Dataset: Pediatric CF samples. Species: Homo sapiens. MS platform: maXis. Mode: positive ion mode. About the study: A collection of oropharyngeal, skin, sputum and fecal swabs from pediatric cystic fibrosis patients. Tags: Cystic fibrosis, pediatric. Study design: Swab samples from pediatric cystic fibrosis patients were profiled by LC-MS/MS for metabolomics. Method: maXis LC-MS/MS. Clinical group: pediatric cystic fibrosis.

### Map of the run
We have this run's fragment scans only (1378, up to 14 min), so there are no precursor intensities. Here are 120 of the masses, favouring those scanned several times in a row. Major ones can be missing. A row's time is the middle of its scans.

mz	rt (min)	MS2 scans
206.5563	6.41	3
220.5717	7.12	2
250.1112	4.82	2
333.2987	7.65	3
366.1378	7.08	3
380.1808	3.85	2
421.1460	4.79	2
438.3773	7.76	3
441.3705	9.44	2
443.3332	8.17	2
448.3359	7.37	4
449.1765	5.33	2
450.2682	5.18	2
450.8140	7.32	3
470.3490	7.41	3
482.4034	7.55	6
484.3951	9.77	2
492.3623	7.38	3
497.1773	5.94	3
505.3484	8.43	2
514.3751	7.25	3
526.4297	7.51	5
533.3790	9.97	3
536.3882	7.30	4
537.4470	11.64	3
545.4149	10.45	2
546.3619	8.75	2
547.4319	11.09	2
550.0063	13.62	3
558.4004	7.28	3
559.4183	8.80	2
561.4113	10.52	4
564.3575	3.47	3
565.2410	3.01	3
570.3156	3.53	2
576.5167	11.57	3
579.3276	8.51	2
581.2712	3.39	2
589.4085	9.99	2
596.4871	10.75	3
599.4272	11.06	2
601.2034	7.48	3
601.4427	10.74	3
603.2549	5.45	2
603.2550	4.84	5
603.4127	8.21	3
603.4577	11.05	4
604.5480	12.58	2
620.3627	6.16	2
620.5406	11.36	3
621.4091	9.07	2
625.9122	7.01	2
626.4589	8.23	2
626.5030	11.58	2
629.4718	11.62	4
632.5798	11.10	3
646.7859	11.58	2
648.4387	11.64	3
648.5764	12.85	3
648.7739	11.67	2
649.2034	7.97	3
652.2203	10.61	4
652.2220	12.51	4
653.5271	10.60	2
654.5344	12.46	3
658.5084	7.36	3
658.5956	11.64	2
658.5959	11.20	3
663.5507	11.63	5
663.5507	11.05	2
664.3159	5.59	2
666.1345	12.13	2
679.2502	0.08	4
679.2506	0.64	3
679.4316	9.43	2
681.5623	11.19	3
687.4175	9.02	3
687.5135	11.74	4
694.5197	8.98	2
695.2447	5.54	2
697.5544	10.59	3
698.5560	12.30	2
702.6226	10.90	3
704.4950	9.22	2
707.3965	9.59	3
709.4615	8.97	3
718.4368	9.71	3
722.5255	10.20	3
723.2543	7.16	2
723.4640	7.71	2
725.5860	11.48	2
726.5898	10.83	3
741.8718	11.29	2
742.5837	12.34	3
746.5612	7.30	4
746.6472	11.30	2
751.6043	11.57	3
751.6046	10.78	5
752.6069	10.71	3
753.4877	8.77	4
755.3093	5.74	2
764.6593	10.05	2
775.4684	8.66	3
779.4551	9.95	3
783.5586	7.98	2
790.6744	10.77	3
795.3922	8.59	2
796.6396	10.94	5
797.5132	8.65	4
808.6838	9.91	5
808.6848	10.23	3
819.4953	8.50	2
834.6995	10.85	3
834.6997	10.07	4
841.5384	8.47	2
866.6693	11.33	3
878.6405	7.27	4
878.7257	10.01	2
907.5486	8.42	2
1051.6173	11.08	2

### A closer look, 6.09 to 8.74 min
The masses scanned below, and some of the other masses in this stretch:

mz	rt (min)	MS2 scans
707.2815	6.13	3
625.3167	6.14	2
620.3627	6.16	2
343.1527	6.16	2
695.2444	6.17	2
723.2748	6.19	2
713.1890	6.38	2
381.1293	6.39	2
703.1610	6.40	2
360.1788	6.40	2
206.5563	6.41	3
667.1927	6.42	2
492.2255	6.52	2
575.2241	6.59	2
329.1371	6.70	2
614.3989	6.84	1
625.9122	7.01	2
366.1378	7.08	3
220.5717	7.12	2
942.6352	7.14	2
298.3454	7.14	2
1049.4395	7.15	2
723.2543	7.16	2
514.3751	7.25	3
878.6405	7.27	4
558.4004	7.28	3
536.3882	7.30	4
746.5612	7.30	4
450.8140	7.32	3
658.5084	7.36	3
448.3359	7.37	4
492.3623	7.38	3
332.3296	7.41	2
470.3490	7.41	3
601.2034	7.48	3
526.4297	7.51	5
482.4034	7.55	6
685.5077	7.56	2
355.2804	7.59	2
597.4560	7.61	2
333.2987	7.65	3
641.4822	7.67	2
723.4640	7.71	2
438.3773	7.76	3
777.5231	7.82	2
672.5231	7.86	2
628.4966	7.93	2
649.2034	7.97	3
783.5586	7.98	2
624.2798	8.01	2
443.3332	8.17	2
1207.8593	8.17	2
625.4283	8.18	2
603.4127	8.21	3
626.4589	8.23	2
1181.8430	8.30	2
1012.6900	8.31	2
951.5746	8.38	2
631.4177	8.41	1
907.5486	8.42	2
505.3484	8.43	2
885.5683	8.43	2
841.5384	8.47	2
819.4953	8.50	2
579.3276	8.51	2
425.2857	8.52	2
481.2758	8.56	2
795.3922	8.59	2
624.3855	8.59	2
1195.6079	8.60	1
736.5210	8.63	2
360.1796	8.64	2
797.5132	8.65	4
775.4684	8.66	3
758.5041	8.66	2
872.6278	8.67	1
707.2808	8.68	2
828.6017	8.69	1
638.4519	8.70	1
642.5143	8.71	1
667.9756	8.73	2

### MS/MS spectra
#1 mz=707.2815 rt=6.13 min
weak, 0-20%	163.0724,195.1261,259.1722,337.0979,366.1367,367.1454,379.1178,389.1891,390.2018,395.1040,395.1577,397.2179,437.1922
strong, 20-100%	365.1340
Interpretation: Best ion formula, uncertain: C40H44NaO10+. (p = 0.58).
Assigned peaks: 395.1040 C27H16NaO2+; 389.1891 C29H25O+; 365.1340 C20H22NaO5+

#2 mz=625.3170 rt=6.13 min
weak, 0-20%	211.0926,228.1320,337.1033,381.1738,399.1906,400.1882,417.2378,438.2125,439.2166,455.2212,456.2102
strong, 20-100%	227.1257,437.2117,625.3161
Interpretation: Best ion formula, uncertain: C30H50NaO12+.
Assigned peaks: 625.3161 precursor; 437.2117 C21H34NaO8+; 227.1257 C10H20NaO4+; 211.0926 C9H16NaO4+

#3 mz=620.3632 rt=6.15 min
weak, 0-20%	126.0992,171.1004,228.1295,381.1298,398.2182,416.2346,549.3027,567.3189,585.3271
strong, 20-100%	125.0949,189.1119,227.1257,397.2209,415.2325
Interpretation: The ion is C30H54NO12+. (p = 0.99).
Assigned peaks: 585.3271 C30H49O11+ (H2O + NH3 lost); 549.3027 C30H45O9+; 415.2325 C21H35O8+; 398.2182 C20H32NO7+; 397.2209 C21H33O7+; 189.1119 C9H17O4+; 171.1004 C9H15O3+; 125.0949 C8H13O+

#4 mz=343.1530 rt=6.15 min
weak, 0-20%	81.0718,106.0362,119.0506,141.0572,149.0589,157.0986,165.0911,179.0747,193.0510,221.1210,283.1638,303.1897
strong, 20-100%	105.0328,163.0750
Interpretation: [M+H]+ of C20H22O5; probably Di(propylene glycol) dibenzoate, CC(COCC(C)OC(=O)c1ccccc1)OC(=O)c1ccccc1 or a near isomer. (p = 0.86). Likely class: Benzene and substituted derivatives.
Structure candidates for C20H22O5 [M+H]+, most likely first: Di(propylene glycol) dibenzoate, CC(COCC(C)OC(=O)c1ccccc1)OC(=O)c1ccccc1, p=29%; 2-(2-benzoyloxypropoxy)propyl benzoate, CC(COC(=O)c1ccccc1)OCC(C)OC(=O)c1ccccc1, p=15%; 3-(3-benzoyloxypropoxy)propyl benzoate, O=C(OCCCOCCCOC(=O)c1ccccc1)c1ccccc1, p=11%; 2-(1-benzoyloxypropan-2-yloxy)propyl benzoate, CC(COC(=O)c1ccccc1)OC(C)COC(=O)c1ccccc1, p=6%; something else, p=39%
Assigned peaks: 165.0911 C10H13O2+; 163.0750 C10H11O2+; 149.0589 C9H9O2+; 105.0328 C7H5O+

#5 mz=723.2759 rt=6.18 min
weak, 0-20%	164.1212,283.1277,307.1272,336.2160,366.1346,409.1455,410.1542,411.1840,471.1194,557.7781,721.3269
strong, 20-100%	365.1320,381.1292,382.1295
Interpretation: Best ion formula, uncertain: C40H44NaO11+. A better scan would help confirm this. (p = 0.77).
Assigned peaks: 471.1194 C29H20NaO5+; 409.1455 C18H26NaO9+; 381.1292 C20H22NaO6+; 365.1320 C29H17+

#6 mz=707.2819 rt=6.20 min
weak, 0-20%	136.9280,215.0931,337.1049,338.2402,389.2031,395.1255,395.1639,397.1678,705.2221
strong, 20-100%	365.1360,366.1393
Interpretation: Best ion formula, uncertain: C40H44NaO10+. A better scan would help confirm this. (p = 0.80).
Assigned peaks: 395.1639 C27H23O3+

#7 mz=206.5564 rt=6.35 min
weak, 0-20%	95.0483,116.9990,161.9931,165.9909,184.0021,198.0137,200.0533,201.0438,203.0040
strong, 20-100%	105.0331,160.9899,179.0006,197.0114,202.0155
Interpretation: No annotation.

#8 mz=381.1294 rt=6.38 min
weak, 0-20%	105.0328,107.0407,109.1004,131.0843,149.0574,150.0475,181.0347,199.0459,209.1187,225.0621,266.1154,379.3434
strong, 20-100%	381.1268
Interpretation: Fragments with one fitting formula: 131.0843 C10H11+, 109.1004 C8H13+.

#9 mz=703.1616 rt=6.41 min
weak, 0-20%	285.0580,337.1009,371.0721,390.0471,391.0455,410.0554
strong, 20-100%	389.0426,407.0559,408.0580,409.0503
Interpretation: Ranked ion formulas (unconfirmed): C28H35N2O17S+, score 0.34.

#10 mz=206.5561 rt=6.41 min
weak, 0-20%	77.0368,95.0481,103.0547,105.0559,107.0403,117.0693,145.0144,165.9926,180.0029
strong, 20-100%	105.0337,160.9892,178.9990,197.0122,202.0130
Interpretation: No annotation.

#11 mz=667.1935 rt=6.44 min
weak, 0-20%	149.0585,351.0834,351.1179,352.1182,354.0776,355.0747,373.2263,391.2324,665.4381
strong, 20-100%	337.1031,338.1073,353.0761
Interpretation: Ranked ion formulas (unconfirmed): C29H35N2O16+, score 0.08.

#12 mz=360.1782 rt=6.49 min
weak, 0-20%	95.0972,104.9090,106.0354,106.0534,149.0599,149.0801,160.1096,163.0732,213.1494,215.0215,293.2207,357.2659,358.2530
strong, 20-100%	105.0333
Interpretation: [M+NH4]+ of C20H22O5; a weak lead is Di(propylene glycol) dibenzoate, CC(COCC(C)OC(=O)c1ccccc1)OC(=O)c1ccccc1 or something close to it. (p = 0.63). Likely class: Benzene and substituted derivatives. A better scan would help confirm this.
Structure candidates for C20H22O5 [M+NH4]+, most likely first: Di(propylene glycol) dibenzoate, CC(COCC(C)OC(=O)c1ccccc1)OC(=O)c1ccccc1, p=42%; 2-(2-benzoyloxypropoxy)propyl benzoate, CC(COC(=O)c1ccccc1)OCC(C)OC(=O)c1ccccc1, p=14%; 2-(1-benzoyloxypropan-2-yloxy)propyl benzoate, CC(COC(=O)c1ccccc1)OC(C)COC(=O)c1ccccc1, p=9%; 3-(3-benzoyloxypropoxy)propyl benzoate, O=C(OCCCOCCCOC(=O)c1ccccc1)c1ccccc1, p=7%; something else, p=28%
Assigned peaks: 149.0599 C9H9O2+; 105.0333 C7H5O+

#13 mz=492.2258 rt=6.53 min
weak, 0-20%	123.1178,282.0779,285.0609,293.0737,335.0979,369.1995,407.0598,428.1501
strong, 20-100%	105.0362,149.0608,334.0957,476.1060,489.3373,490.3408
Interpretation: Not annotated.

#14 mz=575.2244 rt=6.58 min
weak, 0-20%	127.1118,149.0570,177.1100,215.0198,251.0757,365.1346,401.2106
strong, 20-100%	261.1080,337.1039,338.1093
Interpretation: Best ion formula, uncertain: C31H36NaO9+. (p = 0.60).
Assigned peaks: 365.1346 C20H22NaO5+; 337.1039 C18H18NaO5+; 261.1080 C13H18NaO4+

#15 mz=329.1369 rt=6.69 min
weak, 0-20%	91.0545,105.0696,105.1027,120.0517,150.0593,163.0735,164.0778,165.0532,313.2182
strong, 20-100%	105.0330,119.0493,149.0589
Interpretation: [M+H]+ of C19H20O5; best candidate, uncertain: 2-(2-benzoyloxyethoxy)ethyl 4-methylbenzoate, Cc1ccc(C(=O)OCCOCCOC(=O)c2ccccc2)cc1. (p = 0.57). Likely class: Benzene and substituted derivatives.
Structure candidates for C19H20O5 [M+H]+, most likely first: 2-(2-benzoyloxyethoxy)ethyl 4-methylbenzoate, Cc1ccc(C(=O)OCCOCCOC(=O)c2ccccc2)cc1, p=57%; something else, p=43%
Assigned peaks: 149.0589 C9H9O2+; 119.0493 C8H7O+; 105.0696 C8H9+; 105.0330 C7H5O+; 91.0545 C7H7+

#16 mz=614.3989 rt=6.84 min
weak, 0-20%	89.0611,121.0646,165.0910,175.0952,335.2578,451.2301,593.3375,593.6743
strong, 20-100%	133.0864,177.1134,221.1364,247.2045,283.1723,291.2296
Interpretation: Fragments with one fitting formula: 121.0646 C8H9O+.

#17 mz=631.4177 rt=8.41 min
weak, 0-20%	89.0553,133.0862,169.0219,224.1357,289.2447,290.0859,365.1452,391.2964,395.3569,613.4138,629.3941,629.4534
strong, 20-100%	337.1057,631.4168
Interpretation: Fragments with one fitting formula: 133.0862 C6H13O3+. Possible markers: 133.0862 (polyethylene glycol unit).

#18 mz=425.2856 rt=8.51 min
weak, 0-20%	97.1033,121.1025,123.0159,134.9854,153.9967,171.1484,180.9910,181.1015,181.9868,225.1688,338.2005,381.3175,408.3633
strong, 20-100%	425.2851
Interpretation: Best ion formula, uncertain: C22H42NaO6+. A better scan would help confirm this.

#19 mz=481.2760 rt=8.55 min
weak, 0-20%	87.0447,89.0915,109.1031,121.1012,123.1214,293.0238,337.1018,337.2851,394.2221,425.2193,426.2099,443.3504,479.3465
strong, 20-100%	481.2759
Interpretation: The ion is C24H42NaO8+. Another ion of the same compound would help confirm this.

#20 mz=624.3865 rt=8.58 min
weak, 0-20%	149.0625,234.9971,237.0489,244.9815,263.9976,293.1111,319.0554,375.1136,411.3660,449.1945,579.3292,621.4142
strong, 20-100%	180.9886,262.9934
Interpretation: Precursor loses C2H7N to 579.3292.

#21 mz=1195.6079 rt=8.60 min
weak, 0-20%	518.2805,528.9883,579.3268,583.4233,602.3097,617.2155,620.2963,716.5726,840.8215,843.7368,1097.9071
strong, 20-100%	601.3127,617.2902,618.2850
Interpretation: No confident match or formula.

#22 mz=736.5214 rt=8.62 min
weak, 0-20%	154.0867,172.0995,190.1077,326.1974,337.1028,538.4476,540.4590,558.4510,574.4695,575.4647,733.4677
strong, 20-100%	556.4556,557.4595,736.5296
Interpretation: C38H74NO12+; most likely C38H73NO12 as [M+H]+. No structure assigned. (p = 0.77).
Structure candidates for C38H73NO12 [M+H]+, most likely first: CCCCCCCCCCCCCCCCCCCCCCC(O)C(=O)NC(COC1OC(CO)C(O)C(O)C1O)C(O)C(O)CCCC(=O)O (in silico), p=13%; something else, p=87%
Assigned peaks: 575.4647 C36H63O5+; 558.4510 C35H60NO4+; 556.4556 C32H62NO6+; 540.4590 C32H62NO5+; 538.4476 C32H60NO5+; 190.1077 C8H16NO4+; 154.0867 C8H12NO2+

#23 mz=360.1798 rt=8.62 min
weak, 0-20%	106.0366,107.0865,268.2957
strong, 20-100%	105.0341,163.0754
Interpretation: Best ion formula, uncertain: C20H26NO5+. (p = 0.63).
Structure candidates for C20H22O5 [M+NH4]+, most likely first: Di(propylene glycol) dibenzoate, CC(COCC(C)OC(=O)c1ccccc1)OC(=O)c1ccccc1, p=29%; 2-(2-benzoyloxypropoxy)propyl benzoate, CC(COC(=O)c1ccccc1)OCC(C)OC(=O)c1ccccc1, p=19%; 2-(1-benzoyloxypropan-2-yloxy)propyl benzoate, CC(COC(=O)c1ccccc1)OC(C)COC(=O)c1ccccc1, p=6%; 3-(3-benzoyloxypropoxy)propyl benzoate, O=C(OCCCOCCCOC(=O)c1ccccc1)c1ccccc1, p=4%; something else, p=42%
Assigned peaks: 163.0754 C10H11O2+; 105.0341 C7H5O+

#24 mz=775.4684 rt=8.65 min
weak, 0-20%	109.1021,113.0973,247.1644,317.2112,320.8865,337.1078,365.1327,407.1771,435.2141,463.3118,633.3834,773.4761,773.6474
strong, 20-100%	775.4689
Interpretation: Unknown.

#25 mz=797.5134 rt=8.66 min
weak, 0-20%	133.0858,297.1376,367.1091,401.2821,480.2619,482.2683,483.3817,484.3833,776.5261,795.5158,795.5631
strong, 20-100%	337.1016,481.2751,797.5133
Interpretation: Fragments with one fitting formula: 133.0858 C6H13O3+.

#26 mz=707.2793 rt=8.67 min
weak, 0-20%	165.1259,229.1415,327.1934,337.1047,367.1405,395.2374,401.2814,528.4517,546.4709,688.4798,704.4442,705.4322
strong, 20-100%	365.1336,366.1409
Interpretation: Best ion formula, uncertain: C40H44NaO10+. Another ion of the same compound would help confirm this. (p = 0.66).
Assigned peaks: 365.1336 C20H22NaO5+; 229.1415 C10H22NaO4+; 165.1259 C11H17O+

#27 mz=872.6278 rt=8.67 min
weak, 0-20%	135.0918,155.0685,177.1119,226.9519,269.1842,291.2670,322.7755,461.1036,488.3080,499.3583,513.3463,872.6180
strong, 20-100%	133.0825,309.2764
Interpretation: C44H90NO15+; most likely C44H86O15 as [M+NH4]+. No structure assigned. A better scan would help confirm this. (p = 0.75).
Structure candidates for C44H86O15 [M+NH4]+, most likely first: CCCCCCCCC=CCCCCCCCC(=O)OCCOCCOCCOCCOCCOCCOCCOCCOCCOCCOCCOCCOCCO (in silico), p=14%; something else, p=86%
Assigned peaks: 872.6180 precursor; 309.2764 C20H37O2+; 291.2670 C20H35O+; 177.1119 C8H17O4+

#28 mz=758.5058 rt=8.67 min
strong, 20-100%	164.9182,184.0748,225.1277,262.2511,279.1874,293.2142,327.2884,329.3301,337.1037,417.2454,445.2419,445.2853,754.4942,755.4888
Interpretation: Elutes with scan 22, and the two masses fit one molecule, C38H73NO12, as [M+H]+ there and [M+Na]+ here. From this scan alone: No confident match or formula.

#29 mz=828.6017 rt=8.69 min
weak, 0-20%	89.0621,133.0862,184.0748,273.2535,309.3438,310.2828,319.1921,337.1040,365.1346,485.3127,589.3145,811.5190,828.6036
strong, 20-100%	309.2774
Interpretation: [M+NH4]+ of C42H82O14; a weak lead is CCCCCCCCC=CCCCCCCCC(=O)OCCOCCOCCOCCOCCOCCOCCOCCOCCOCCOCCOCCO or something close to it. A better scan would help confirm this. (p = 0.52).
Assigned peaks: 828.6036 precursor; 309.2774 C20H37O2+; 184.0748 C12H10NO+; 133.0862 C6H13O3+

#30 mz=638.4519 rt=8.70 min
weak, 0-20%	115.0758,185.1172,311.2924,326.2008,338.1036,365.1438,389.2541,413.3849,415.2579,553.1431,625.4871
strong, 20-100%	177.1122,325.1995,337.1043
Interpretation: Fragments with one fitting formula: 115.0758 C6H11O2+.

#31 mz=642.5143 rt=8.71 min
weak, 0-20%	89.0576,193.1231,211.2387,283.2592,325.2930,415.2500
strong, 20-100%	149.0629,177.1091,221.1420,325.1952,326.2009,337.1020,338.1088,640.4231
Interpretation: The ion is C33H72NO10+. A better scan would help confirm this.

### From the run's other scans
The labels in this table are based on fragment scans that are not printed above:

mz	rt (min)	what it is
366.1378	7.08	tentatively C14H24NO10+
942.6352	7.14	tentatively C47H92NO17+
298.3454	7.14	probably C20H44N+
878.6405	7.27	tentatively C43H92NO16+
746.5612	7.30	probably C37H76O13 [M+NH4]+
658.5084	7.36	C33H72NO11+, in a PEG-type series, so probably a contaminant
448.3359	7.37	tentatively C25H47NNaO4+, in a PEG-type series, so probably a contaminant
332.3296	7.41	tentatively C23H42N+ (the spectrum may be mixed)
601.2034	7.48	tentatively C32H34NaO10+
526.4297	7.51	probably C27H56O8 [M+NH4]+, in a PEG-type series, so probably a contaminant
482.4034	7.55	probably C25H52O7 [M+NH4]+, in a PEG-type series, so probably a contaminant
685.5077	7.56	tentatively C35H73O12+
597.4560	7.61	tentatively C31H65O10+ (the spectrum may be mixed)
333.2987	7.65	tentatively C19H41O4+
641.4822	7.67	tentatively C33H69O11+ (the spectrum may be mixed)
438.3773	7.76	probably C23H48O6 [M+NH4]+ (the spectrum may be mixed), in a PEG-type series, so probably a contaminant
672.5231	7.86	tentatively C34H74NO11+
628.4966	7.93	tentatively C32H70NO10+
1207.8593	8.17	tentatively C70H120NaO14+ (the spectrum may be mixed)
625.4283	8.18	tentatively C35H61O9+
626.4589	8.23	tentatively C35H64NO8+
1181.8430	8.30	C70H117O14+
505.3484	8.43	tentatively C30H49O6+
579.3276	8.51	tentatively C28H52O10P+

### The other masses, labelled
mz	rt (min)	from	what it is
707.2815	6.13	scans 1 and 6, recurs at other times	tentatively C40H44NaO10+ (perhaps background, or a peak's tail)
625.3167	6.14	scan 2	tentatively C30H50NaO12+
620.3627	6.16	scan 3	C30H54NO12+
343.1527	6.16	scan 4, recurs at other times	likely Di(propylene glycol) dibenzoate or an isomer, C20H22O5 [M+H]+, usually a lab contaminant (perhaps background, or a peak's tail)
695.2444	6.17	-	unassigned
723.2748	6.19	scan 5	tentatively C40H44NaO11+
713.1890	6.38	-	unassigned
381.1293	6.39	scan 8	unassigned
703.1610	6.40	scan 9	unassigned
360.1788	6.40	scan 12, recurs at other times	tentatively Di(propylene glycol) dibenzoate or an isomer, C20H22O5 [M+NH4]+, usually a lab contaminant (perhaps background, or a peak's tail)
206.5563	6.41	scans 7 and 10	unassigned
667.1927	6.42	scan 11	unassigned
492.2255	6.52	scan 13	unassigned
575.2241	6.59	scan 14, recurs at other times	tentatively C31H36NaO9+ (perhaps background, or a peak's tail)
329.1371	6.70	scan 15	tentatively 2-(2-benzoyloxyethoxy)ethyl 4-methylbenzoate, C19H20O5 [M+H]+, usually a lab contaminant
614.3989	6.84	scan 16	unassigned
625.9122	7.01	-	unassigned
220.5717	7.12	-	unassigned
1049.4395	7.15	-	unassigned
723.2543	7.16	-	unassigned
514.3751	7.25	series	probably an ethoxylated polymer, in a series with steps of C2H4O
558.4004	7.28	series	probably an ethoxylated polymer, in a series with steps of C2H4O
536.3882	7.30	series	probably an ethoxylated polymer, in a series with steps of C2H4O
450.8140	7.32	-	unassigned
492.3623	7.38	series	probably an ethoxylated polymer, in a series with steps of C2H4O
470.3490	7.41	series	probably an ethoxylated polymer, in a series with steps of C2H4O
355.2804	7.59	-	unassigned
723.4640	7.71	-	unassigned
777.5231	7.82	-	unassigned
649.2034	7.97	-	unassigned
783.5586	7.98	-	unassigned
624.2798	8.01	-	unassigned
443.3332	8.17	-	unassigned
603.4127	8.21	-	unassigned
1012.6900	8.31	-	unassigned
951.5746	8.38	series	probably an ethoxylated polymer, in a series with steps of C2H4O
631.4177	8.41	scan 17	unassigned
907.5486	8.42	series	probably an ethoxylated polymer, in a series with steps of C2H4O
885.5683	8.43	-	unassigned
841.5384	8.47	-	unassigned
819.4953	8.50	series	probably an ethoxylated polymer, in a series with steps of C2H4O
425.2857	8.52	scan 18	tentatively C22H42NaO6+
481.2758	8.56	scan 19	probably C24H42NaO8+
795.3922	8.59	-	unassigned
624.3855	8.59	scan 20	unassigned
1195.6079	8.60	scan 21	unassigned
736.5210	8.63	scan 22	probably C38H73NO12 [M+H]+
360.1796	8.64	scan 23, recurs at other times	tentatively C20H26NO5+ (perhaps background, or a peak's tail)
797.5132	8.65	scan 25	unassigned
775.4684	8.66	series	probably an ethoxylated polymer, in a series with steps of C2H4O
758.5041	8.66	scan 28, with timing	probably [M+Na]+ of the molecule that gives 736.5210 (C38H73NO12)
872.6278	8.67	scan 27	probably C44H86O15 [M+NH4]+
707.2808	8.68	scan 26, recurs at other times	tentatively C40H44NaO10+ (perhaps background, or a peak's tail)
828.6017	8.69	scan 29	tentatively CCCCCCCCC=CCCCCCCCC(=O)OCCOCCOCCOCCOCCOCCOCCOCCOCCOCCOCCOCCO or an isomer, C42H82O14 [M+NH4]+, usually a lab contaminant
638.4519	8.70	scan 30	unassigned
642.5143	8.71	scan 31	probably C33H72NO10+
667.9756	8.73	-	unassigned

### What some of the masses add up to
- At 8.63 min, 2 masses probably come from one molecule, C38H73NO12: 736.5210 [M+H]+ and 758.5041 [M+Na]+.